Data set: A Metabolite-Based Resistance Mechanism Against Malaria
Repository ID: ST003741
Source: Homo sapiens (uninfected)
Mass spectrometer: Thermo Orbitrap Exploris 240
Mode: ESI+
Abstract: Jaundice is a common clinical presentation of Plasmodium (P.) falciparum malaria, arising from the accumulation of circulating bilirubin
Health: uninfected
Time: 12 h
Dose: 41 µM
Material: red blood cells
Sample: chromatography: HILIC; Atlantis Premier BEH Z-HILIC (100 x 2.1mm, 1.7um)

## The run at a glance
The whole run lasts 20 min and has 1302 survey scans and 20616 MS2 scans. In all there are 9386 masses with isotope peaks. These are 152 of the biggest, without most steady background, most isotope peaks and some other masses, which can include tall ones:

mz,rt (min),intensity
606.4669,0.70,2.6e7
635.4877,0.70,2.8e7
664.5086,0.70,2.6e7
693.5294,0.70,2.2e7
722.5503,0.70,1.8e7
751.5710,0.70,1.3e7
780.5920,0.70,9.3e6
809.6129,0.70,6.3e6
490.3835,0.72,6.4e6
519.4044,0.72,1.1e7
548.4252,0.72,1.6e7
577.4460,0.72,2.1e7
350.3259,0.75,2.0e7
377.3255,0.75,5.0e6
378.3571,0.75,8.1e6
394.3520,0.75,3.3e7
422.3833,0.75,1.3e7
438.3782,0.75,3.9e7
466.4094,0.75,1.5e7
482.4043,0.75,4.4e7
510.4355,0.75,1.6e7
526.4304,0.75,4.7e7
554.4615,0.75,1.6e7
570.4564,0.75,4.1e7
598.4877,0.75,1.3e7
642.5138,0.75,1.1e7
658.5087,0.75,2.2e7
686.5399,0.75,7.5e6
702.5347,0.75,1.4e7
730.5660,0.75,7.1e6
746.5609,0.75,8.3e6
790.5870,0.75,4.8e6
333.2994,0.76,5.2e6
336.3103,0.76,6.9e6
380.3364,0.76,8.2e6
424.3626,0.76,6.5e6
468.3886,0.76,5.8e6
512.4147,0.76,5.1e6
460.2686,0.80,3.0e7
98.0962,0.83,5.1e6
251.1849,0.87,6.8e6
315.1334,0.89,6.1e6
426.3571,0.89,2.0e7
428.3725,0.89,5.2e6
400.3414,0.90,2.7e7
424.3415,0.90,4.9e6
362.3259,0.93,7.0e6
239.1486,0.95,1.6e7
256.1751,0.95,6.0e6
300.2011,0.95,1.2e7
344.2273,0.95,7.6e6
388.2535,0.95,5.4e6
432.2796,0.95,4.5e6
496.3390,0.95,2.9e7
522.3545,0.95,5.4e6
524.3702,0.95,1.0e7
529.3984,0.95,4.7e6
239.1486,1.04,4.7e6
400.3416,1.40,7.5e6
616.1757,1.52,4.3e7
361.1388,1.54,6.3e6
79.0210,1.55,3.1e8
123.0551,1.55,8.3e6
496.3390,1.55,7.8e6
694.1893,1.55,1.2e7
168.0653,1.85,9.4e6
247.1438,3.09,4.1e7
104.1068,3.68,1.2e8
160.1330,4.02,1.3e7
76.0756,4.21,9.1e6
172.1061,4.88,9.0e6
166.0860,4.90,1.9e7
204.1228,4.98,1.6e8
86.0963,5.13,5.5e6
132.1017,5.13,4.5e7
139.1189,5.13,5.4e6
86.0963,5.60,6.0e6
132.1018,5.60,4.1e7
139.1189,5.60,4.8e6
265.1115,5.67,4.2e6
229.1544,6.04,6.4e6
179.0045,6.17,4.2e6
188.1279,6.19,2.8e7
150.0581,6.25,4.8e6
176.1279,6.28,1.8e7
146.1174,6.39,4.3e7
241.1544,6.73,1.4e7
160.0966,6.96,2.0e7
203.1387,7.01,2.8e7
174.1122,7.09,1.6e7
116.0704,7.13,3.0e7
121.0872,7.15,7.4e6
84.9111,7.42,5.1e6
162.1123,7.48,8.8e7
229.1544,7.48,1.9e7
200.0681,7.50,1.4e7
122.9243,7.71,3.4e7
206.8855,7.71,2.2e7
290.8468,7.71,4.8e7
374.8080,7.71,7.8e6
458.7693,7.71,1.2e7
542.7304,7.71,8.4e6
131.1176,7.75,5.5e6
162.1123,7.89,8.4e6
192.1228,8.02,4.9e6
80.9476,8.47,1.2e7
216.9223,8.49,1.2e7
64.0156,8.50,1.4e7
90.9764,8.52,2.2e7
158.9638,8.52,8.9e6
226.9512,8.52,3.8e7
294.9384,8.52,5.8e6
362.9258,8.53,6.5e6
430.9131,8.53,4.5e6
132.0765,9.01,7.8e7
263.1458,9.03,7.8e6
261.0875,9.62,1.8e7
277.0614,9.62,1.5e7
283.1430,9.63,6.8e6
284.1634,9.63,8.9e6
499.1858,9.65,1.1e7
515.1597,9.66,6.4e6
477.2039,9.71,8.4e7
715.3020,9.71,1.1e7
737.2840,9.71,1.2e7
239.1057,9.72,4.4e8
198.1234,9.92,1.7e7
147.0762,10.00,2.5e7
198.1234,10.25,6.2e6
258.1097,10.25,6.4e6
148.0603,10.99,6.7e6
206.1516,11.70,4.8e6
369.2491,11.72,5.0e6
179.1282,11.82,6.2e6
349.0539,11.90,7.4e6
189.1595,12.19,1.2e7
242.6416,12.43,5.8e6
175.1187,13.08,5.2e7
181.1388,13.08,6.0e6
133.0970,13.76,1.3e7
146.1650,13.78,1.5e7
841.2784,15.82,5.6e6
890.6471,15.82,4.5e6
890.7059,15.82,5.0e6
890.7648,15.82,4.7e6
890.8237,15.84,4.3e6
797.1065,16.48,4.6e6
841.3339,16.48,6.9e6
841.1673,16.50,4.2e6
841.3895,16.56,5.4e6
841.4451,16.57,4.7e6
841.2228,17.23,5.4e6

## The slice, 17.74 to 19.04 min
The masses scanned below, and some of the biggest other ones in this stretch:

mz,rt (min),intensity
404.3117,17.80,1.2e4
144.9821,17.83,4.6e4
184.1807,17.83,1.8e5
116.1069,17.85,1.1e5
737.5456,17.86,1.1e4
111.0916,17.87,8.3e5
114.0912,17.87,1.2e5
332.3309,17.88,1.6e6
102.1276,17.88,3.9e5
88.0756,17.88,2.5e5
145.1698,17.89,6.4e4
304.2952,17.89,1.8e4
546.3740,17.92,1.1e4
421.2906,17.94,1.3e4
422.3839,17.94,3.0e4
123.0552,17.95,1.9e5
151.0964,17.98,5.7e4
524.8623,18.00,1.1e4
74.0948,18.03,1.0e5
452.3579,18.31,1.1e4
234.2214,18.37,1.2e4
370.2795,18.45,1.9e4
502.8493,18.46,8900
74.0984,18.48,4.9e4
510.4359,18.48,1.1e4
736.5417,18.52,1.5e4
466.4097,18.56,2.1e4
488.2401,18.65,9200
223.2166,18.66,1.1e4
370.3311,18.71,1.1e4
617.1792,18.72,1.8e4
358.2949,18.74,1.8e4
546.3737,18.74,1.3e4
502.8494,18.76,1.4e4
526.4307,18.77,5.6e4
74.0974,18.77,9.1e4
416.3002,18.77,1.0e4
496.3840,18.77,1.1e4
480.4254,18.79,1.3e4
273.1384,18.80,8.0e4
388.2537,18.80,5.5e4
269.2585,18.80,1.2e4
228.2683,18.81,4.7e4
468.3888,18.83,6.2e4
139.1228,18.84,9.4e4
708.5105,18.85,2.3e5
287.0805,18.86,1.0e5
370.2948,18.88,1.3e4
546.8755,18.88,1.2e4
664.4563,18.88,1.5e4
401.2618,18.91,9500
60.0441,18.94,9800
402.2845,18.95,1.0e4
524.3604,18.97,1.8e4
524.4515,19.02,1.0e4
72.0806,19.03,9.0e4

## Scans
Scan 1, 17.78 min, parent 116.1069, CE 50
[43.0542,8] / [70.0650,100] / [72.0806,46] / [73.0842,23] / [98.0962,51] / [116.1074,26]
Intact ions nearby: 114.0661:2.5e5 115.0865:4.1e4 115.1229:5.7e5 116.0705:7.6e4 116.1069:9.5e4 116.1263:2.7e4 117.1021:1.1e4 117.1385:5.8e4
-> Assigned ions: 98.0962 C6H12N+, 72.0806 C4H10N+, 70.0650 C4H8N+. Composition C6H14NO+; not identified further. Estimated probability 1.00.

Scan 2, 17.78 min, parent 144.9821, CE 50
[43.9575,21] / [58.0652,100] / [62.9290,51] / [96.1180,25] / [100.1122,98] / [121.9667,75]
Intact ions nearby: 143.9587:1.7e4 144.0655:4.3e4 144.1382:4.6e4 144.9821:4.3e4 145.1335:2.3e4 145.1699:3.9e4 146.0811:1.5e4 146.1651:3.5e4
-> Reads as inorganic or metal-containing ion. A better scan would help confirm this. Estimated probability 0.78. The spectrum may be mixed.

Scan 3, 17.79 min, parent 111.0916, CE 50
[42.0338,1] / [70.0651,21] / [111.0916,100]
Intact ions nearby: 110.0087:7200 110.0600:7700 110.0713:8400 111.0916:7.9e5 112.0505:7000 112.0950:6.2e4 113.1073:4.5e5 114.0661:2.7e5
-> Composition C6H11N2+; not identified further. A better scan would help confirm this. Estimated probability 0.97.

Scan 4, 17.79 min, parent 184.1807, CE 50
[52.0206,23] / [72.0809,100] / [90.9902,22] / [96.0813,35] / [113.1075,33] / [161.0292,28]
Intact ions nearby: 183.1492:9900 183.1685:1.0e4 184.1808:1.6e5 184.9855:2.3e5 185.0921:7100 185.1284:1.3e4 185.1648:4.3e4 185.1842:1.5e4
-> Likely formula C10H21N3 ([M+H]+, ion C10H22N3+). Estimated probability 0.86.
Candidates for C10H21N3 [M+H]+, with the chance of each: N'-(3,4,5,6-tetrahydro-2H-azepin-7-yl)butane-1,4-diamine, NCCCCNC1=NCCCCC1 10% | none of these 90%

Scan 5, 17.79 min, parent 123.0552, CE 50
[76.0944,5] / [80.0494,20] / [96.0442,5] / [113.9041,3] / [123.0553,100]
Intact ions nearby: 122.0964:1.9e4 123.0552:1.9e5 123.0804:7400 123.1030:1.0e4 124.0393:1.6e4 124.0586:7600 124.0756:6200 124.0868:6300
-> Likely formula C6H6N2O ([M+H]+, ion C6H7N2O+). Estimated probability 0.95.

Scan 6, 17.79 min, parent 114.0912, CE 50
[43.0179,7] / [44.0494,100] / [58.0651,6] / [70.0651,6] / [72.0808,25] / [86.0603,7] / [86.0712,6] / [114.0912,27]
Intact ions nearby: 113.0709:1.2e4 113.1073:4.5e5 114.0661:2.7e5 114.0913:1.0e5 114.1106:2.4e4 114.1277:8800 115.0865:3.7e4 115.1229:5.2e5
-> Fragment formulas: 72.0808 C4H10N+, 44.0494 C2H6N+. Composition C6H12NO+; not identified further. Estimated probability 0.97.

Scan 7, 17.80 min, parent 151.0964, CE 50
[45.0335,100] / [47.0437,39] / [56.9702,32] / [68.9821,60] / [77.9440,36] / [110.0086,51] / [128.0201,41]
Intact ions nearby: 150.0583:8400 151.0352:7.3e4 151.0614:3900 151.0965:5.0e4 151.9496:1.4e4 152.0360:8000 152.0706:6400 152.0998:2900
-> Tentatively Triethylene glycol, OCCOCCOCCO (C6H14O4, [M+H]+). Much of the strong signal is not assigned to this ion. The spectrum may be mixed.

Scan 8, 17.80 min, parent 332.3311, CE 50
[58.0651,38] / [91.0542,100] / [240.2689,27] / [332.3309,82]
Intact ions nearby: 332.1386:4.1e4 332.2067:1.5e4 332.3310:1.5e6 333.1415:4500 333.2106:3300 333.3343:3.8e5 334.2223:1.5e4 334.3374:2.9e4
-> Benzyl-dimethyl-tetradecylammonium, CCCCCCCCCCCCCC[N+](C)(C)Cc1ccccc1 or a close isomer (C23H42N, [M]+). Estimated probability 0.97. Likely class: Benzene and substituted derivatives.

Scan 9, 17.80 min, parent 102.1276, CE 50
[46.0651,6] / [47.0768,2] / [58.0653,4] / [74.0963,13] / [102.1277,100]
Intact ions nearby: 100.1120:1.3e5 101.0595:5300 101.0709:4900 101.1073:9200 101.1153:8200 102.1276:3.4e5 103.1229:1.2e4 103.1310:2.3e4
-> Likely Triethylamine, CCN(CC)CC (C6H15N, [M+H]+). Estimated probability 0.71.
Candidates for C6H15N [M+H]+, with the chance of each: Triethylamine, CCN(CC)CC 71% | none of these 29%

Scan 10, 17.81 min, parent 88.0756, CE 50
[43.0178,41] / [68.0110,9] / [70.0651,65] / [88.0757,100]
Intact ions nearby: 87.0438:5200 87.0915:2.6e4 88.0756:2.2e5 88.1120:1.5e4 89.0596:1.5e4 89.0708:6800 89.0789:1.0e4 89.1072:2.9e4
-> Likely formula C4H9NO ([M+H]+, ion C4H10NO+). Estimated probability 0.81.
Candidates for C4H9NO [M+H]+, with the chance of each: 3-aminobut-3-en-2-ol, C=C(N)C(C)O 10% | 2-(1-Aziridinyl)ethanol, OCCN1CC1 6% | (1-methylaziridin-2-yl)methanol, CN1CC1CO 3% | none of these 81%

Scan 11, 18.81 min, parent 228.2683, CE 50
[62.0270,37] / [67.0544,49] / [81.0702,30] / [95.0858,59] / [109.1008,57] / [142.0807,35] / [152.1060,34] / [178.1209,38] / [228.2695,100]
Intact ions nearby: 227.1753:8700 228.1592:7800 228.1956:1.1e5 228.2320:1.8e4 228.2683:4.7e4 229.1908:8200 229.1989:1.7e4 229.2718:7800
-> Ion formula probably C15H34N+. The spectrum may be mixed.

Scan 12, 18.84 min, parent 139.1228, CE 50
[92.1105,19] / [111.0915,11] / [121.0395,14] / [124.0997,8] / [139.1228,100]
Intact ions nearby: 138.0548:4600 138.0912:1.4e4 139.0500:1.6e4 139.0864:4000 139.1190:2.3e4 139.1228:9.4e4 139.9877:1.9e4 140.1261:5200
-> Composition C8H15N2+; not identified further. A better scan would help confirm this.

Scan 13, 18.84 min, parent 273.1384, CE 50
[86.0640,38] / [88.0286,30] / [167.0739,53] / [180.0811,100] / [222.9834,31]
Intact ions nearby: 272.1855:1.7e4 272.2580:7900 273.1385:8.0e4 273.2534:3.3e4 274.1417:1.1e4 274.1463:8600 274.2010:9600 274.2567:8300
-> Composition C19H17N2+; not identified further. A better scan would help confirm this.

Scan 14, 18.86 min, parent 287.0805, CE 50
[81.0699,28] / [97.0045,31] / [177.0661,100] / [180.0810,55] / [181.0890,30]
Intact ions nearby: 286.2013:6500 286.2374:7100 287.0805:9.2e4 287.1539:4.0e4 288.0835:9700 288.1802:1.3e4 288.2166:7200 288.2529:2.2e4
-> Ion formula probably C9H21O6P2+. A better scan would help confirm this.

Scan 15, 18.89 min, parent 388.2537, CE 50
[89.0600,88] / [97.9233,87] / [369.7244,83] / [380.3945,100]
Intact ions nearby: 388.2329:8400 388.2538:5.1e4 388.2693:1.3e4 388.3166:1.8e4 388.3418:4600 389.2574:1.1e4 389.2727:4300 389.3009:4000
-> Ion formula probably C16H38NO9+. Much of the strong signal is not assigned to this ion.

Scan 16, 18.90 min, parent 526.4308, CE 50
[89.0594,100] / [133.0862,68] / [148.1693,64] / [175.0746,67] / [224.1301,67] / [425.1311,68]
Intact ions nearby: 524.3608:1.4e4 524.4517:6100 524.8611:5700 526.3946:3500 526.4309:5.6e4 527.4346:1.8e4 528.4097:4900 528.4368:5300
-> Ion formula probably C27H60NO8+. A better scan would help confirm this. Estimated probability 0.70.

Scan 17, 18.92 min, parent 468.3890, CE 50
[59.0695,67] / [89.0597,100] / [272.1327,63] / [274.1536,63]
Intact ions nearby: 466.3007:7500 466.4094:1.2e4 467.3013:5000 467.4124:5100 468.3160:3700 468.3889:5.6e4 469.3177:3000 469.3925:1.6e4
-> Composition C24H54NO7+; not identified further. A better scan would help confirm this. Much of the strong signal is not assigned to this ion.

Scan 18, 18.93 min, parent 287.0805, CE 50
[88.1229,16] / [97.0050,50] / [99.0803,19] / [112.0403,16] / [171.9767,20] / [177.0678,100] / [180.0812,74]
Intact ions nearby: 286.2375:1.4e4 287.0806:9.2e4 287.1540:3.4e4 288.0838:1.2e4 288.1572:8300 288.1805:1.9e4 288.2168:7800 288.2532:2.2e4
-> Tentatively CCC1(COP(C)(=O)OC)COP(C)(=O)OC1 (C9H20O6P2, [M+H]+). A better scan would help confirm this. Estimated probability 0.50.
Candidates for C9H20O6P2 [M+H]+, with the chance of each: CCC1(COP(C)(=O)OC)COP(C)(=O)OC1 50% | none of these 50%

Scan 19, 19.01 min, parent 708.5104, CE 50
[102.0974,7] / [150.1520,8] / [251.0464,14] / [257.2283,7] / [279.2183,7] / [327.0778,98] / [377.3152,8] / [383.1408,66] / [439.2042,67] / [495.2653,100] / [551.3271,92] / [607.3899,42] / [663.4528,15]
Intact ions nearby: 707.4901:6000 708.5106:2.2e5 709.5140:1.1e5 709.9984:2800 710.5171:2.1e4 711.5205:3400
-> Formula candidates: C44H71NO4P+, score 0.37. Mass differences fit C2H7N to 663.4528.

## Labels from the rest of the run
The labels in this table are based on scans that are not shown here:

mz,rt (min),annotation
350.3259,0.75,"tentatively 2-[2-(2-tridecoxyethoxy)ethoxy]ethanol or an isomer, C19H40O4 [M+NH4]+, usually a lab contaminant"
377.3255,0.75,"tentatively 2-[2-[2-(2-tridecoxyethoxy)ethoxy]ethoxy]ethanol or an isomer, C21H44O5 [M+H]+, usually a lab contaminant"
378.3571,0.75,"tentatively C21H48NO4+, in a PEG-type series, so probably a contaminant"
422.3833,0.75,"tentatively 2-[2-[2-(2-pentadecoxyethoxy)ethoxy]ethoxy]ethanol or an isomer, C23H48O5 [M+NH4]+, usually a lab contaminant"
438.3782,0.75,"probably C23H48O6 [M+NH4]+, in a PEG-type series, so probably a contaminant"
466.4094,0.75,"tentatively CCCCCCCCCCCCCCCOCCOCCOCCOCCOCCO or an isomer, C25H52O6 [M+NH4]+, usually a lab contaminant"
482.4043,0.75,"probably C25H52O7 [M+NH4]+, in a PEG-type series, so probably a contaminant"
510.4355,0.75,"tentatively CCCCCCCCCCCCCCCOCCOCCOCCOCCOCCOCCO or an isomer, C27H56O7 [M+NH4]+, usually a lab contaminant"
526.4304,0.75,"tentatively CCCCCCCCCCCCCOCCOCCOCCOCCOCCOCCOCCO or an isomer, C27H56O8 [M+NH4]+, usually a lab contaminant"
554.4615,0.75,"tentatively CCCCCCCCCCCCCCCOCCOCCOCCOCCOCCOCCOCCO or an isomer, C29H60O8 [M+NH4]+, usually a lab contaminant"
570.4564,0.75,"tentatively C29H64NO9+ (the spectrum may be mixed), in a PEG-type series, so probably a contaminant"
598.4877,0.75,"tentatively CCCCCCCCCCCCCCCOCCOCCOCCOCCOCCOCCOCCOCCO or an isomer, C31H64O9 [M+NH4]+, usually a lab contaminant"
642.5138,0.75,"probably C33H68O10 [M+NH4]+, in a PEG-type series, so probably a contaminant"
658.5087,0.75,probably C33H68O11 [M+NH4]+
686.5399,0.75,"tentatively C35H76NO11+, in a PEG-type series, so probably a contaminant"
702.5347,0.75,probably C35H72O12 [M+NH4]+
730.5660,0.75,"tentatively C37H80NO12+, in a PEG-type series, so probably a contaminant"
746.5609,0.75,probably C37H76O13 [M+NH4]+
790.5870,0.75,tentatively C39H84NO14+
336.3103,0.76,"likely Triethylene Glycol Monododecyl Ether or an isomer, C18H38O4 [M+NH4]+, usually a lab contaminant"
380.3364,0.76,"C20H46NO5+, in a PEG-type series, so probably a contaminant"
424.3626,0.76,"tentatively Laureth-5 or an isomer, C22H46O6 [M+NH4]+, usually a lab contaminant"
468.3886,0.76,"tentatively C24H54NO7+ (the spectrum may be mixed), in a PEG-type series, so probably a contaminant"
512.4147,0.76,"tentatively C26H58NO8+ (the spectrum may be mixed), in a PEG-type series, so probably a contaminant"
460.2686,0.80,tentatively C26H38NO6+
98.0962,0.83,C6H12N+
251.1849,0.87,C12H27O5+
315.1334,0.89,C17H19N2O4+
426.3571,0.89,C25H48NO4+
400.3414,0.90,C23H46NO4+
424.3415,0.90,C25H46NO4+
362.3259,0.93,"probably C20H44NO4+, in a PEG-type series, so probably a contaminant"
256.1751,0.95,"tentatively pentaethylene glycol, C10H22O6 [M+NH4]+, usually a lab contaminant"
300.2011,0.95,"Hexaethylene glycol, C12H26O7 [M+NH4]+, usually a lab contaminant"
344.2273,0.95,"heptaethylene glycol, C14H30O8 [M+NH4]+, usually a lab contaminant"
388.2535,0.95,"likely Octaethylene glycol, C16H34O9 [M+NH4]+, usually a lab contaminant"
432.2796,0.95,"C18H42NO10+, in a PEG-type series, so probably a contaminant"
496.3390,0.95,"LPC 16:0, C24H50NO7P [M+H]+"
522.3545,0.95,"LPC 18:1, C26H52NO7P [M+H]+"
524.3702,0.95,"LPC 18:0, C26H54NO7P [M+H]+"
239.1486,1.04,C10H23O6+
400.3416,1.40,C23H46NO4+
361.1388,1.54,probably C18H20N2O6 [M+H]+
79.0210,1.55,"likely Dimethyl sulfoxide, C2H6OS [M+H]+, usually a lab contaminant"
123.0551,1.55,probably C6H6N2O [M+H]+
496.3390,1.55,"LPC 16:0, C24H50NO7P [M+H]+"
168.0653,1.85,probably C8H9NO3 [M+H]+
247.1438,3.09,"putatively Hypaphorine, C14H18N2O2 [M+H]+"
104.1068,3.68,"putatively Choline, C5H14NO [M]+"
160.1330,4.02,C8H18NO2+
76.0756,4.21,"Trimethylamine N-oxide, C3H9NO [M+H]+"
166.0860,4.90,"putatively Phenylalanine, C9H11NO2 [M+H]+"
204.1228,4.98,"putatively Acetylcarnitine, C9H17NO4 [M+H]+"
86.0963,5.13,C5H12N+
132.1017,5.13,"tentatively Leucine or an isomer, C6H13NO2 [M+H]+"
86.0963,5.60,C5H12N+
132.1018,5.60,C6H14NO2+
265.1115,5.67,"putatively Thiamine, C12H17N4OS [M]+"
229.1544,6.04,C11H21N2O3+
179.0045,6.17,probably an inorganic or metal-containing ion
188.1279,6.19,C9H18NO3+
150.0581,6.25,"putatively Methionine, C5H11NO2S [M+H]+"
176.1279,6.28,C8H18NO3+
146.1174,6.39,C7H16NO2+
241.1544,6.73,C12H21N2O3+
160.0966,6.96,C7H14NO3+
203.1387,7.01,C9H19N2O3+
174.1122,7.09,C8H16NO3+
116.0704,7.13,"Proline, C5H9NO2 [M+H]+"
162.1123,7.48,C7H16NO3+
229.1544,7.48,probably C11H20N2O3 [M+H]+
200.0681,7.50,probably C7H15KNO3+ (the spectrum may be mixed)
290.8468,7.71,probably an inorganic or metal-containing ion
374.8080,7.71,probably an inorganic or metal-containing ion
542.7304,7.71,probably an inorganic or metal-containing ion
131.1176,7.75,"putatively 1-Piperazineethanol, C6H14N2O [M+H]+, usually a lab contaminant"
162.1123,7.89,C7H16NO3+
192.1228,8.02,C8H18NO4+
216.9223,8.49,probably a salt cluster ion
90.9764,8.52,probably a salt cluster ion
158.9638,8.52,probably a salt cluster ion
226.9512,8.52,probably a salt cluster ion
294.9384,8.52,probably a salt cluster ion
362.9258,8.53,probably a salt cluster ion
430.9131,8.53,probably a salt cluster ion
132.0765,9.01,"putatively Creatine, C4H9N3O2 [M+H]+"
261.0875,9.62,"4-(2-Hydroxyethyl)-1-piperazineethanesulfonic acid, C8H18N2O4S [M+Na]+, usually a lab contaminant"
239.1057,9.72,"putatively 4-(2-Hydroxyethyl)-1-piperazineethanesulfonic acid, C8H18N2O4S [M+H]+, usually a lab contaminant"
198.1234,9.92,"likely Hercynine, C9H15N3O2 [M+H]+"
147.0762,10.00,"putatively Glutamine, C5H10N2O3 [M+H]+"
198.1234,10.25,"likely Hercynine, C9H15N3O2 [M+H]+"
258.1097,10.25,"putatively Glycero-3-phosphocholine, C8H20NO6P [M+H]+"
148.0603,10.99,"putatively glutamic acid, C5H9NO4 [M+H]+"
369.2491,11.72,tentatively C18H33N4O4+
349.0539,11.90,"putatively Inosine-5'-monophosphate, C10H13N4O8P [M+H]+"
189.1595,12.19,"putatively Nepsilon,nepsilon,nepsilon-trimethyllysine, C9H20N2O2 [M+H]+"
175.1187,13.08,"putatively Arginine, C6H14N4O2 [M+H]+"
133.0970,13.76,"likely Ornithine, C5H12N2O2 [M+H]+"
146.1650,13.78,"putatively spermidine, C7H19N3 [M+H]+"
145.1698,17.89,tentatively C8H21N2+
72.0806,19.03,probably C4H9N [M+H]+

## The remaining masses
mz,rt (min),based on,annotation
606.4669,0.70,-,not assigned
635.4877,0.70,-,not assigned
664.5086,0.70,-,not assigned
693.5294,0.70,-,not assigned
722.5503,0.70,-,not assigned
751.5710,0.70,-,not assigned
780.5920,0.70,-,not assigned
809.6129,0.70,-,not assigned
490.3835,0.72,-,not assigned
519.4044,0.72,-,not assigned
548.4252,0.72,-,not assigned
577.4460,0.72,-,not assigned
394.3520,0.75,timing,"probably [M+NH4]+ of the molecule that gives 377.3255 (C21H44O5), usually a lab contaminant"
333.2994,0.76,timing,"probably [M+H]+ of the molecule that gives 350.3259 (tentatively 2-[2-(2-tridecoxyethoxy)ethoxy]ethanol or an isomer), usually a lab contaminant"
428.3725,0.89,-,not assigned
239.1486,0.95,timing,"probably [M+H]+ of the molecule that gives 256.1751 (tentatively pentaethylene glycol), usually a lab contaminant"
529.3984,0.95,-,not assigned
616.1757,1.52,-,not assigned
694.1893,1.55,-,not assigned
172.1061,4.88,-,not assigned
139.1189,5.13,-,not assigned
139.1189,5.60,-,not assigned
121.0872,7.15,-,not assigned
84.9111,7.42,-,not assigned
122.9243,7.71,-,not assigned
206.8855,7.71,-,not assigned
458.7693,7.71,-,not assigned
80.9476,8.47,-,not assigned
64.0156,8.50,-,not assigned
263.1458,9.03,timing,probably [2M+H]+ of the molecule that gives 132.0765 (putatively Creatine)
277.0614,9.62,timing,"probably [M+K]+ of the molecule that gives 261.0875 (C8H18N2O4S), usually a lab contaminant"
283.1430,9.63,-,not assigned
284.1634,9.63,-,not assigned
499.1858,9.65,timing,"probably [2M+Na]+ of the molecule that gives 261.0875 (C8H18N2O4S), usually a lab contaminant"
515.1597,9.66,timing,"probably [2M+K]+ of the molecule that gives 261.0875 (C8H18N2O4S), usually a lab contaminant"
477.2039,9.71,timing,"probably [2M+H]+ of the molecule that gives 239.1057 (C8H18N2O4S), usually a lab contaminant"
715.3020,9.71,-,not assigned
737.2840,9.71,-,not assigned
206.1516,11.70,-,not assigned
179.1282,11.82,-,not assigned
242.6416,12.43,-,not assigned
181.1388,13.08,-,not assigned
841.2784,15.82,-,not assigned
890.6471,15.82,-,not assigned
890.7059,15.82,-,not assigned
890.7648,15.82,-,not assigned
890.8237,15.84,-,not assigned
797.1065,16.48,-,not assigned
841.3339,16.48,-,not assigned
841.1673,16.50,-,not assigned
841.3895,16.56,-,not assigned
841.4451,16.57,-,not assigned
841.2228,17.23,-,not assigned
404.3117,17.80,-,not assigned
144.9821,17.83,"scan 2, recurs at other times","probably an inorganic or metal-containing ion (perhaps background, or a peak's tail)"
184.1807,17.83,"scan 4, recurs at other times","probably C10H21N3 [M+H]+ (perhaps background, or a peak's tail)"
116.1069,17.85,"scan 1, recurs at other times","C6H14NO+ (perhaps background, or a peak's tail)"
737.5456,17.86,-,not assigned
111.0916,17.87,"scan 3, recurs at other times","probably C6H11N2+ (perhaps background, or a peak's tail)"
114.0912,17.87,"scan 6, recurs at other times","C6H12NO+ (perhaps background, or a peak's tail)"
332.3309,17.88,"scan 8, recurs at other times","Benzyl-dimethyl-tetradecylammonium or an isomer, C23H42N [M]+, usually a lab contaminant (perhaps background, or a peak's tail)"
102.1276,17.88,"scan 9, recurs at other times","likely Triethylamine, C6H15N [M+H]+, usually a lab contaminant (perhaps background, or a peak's tail)"
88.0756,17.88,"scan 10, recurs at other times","probably C4H9NO [M+H]+ (perhaps background, or a peak's tail)"
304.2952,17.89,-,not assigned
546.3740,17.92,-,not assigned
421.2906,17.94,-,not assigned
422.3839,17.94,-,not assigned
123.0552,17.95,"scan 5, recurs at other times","probably C6H6N2O [M+H]+ (perhaps background, or a peak's tail)"
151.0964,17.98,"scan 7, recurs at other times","tentatively Triethylene glycol, C6H14O4 [M+H]+ (the spectrum may be mixed), usually a lab contaminant (perhaps background, or a peak's tail)"
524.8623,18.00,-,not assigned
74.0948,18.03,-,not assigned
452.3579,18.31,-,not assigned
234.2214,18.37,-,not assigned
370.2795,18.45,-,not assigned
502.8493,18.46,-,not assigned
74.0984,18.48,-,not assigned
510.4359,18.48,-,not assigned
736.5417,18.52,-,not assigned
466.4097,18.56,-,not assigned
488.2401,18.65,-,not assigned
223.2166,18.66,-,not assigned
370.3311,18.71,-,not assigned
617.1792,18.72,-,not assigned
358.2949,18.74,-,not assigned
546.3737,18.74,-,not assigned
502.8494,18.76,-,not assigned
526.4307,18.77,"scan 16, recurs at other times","tentatively C27H60NO8+ (perhaps background, or a peak's tail)"
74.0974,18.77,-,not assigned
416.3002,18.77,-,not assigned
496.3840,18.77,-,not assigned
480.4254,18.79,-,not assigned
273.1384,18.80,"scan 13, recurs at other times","probably C19H17N2+ (perhaps background, or a peak's tail)"
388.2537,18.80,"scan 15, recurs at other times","tentatively C16H38NO9+ (the spectrum may be mixed) (perhaps background, or a peak's tail)"
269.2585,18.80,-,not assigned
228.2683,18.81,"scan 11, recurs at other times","tentatively C15H34N+ (the spectrum may be mixed) (perhaps background, or a peak's tail)"
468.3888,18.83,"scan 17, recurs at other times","probably C24H54NO7+ (the spectrum may be mixed) (perhaps background, or a peak's tail)"
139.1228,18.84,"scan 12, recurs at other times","probably C8H15N2+ (perhaps background, or a peak's tail)"
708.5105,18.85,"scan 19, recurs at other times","not assigned (perhaps background, or a peak's tail)"
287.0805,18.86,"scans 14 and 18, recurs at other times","tentatively CCC1(COP(C)(=O)OC)COP(C)(=O)OC1, C9H20O6P2 [M+H]+, usually a lab contaminant (perhaps background, or a peak's tail)"
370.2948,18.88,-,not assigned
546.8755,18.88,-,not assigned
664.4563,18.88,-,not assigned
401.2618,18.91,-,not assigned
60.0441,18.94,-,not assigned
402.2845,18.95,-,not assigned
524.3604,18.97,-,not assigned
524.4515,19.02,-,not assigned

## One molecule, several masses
- At 0.75 min, 2 masses probably come from one molecule, tentatively 2-[2-(2-tridecoxyethoxy)ethoxy]ethanol or an isomer (C19H40O4), usually a lab contaminant: 350.3259 [M+NH4]+ and 333.2994 [M+H]+.
- At 0.75 min, 2 masses probably come from one molecule, tentatively 2-[2-[2-(2-tridecoxyethoxy)ethoxy]ethoxy]ethanol or an isomer (C21H44O5), usually a lab contaminant: 377.3255 [M+H]+ and 394.3520 [M+NH4]+.
- At 0.95 min, 2 masses probably come from one molecule, tentatively pentaethylene glycol (C10H22O6), usually a lab contaminant: 256.1751 [M+NH4]+ and 239.1486 [M+H]+.
- At 9.01 min, 2 masses probably come from one molecule, putatively Creatine (C4H9N3O2): 132.0765 [M+H]+ and 263.1458 [2M+H]+.
- At 9.62 min, 4 masses probably come from one molecule, 4-(2-Hydroxyethyl)-1-piperazineethanesulfonic acid (C8H18N2O4S), usually a lab contaminant: 261.0875 [M+Na]+, 277.0614 [M+K]+, 499.1858 [2M+Na]+ and 515.1597 [2M+K]+.
- At 9.72 min, 2 masses probably come from one molecule, putatively 4-(2-Hydroxyethyl)-1-piperazineethanesulfonic acid (C8H18N2O4S), usually a lab contaminant: 239.1057 [M+H]+ and 477.2039 [2M+H]+.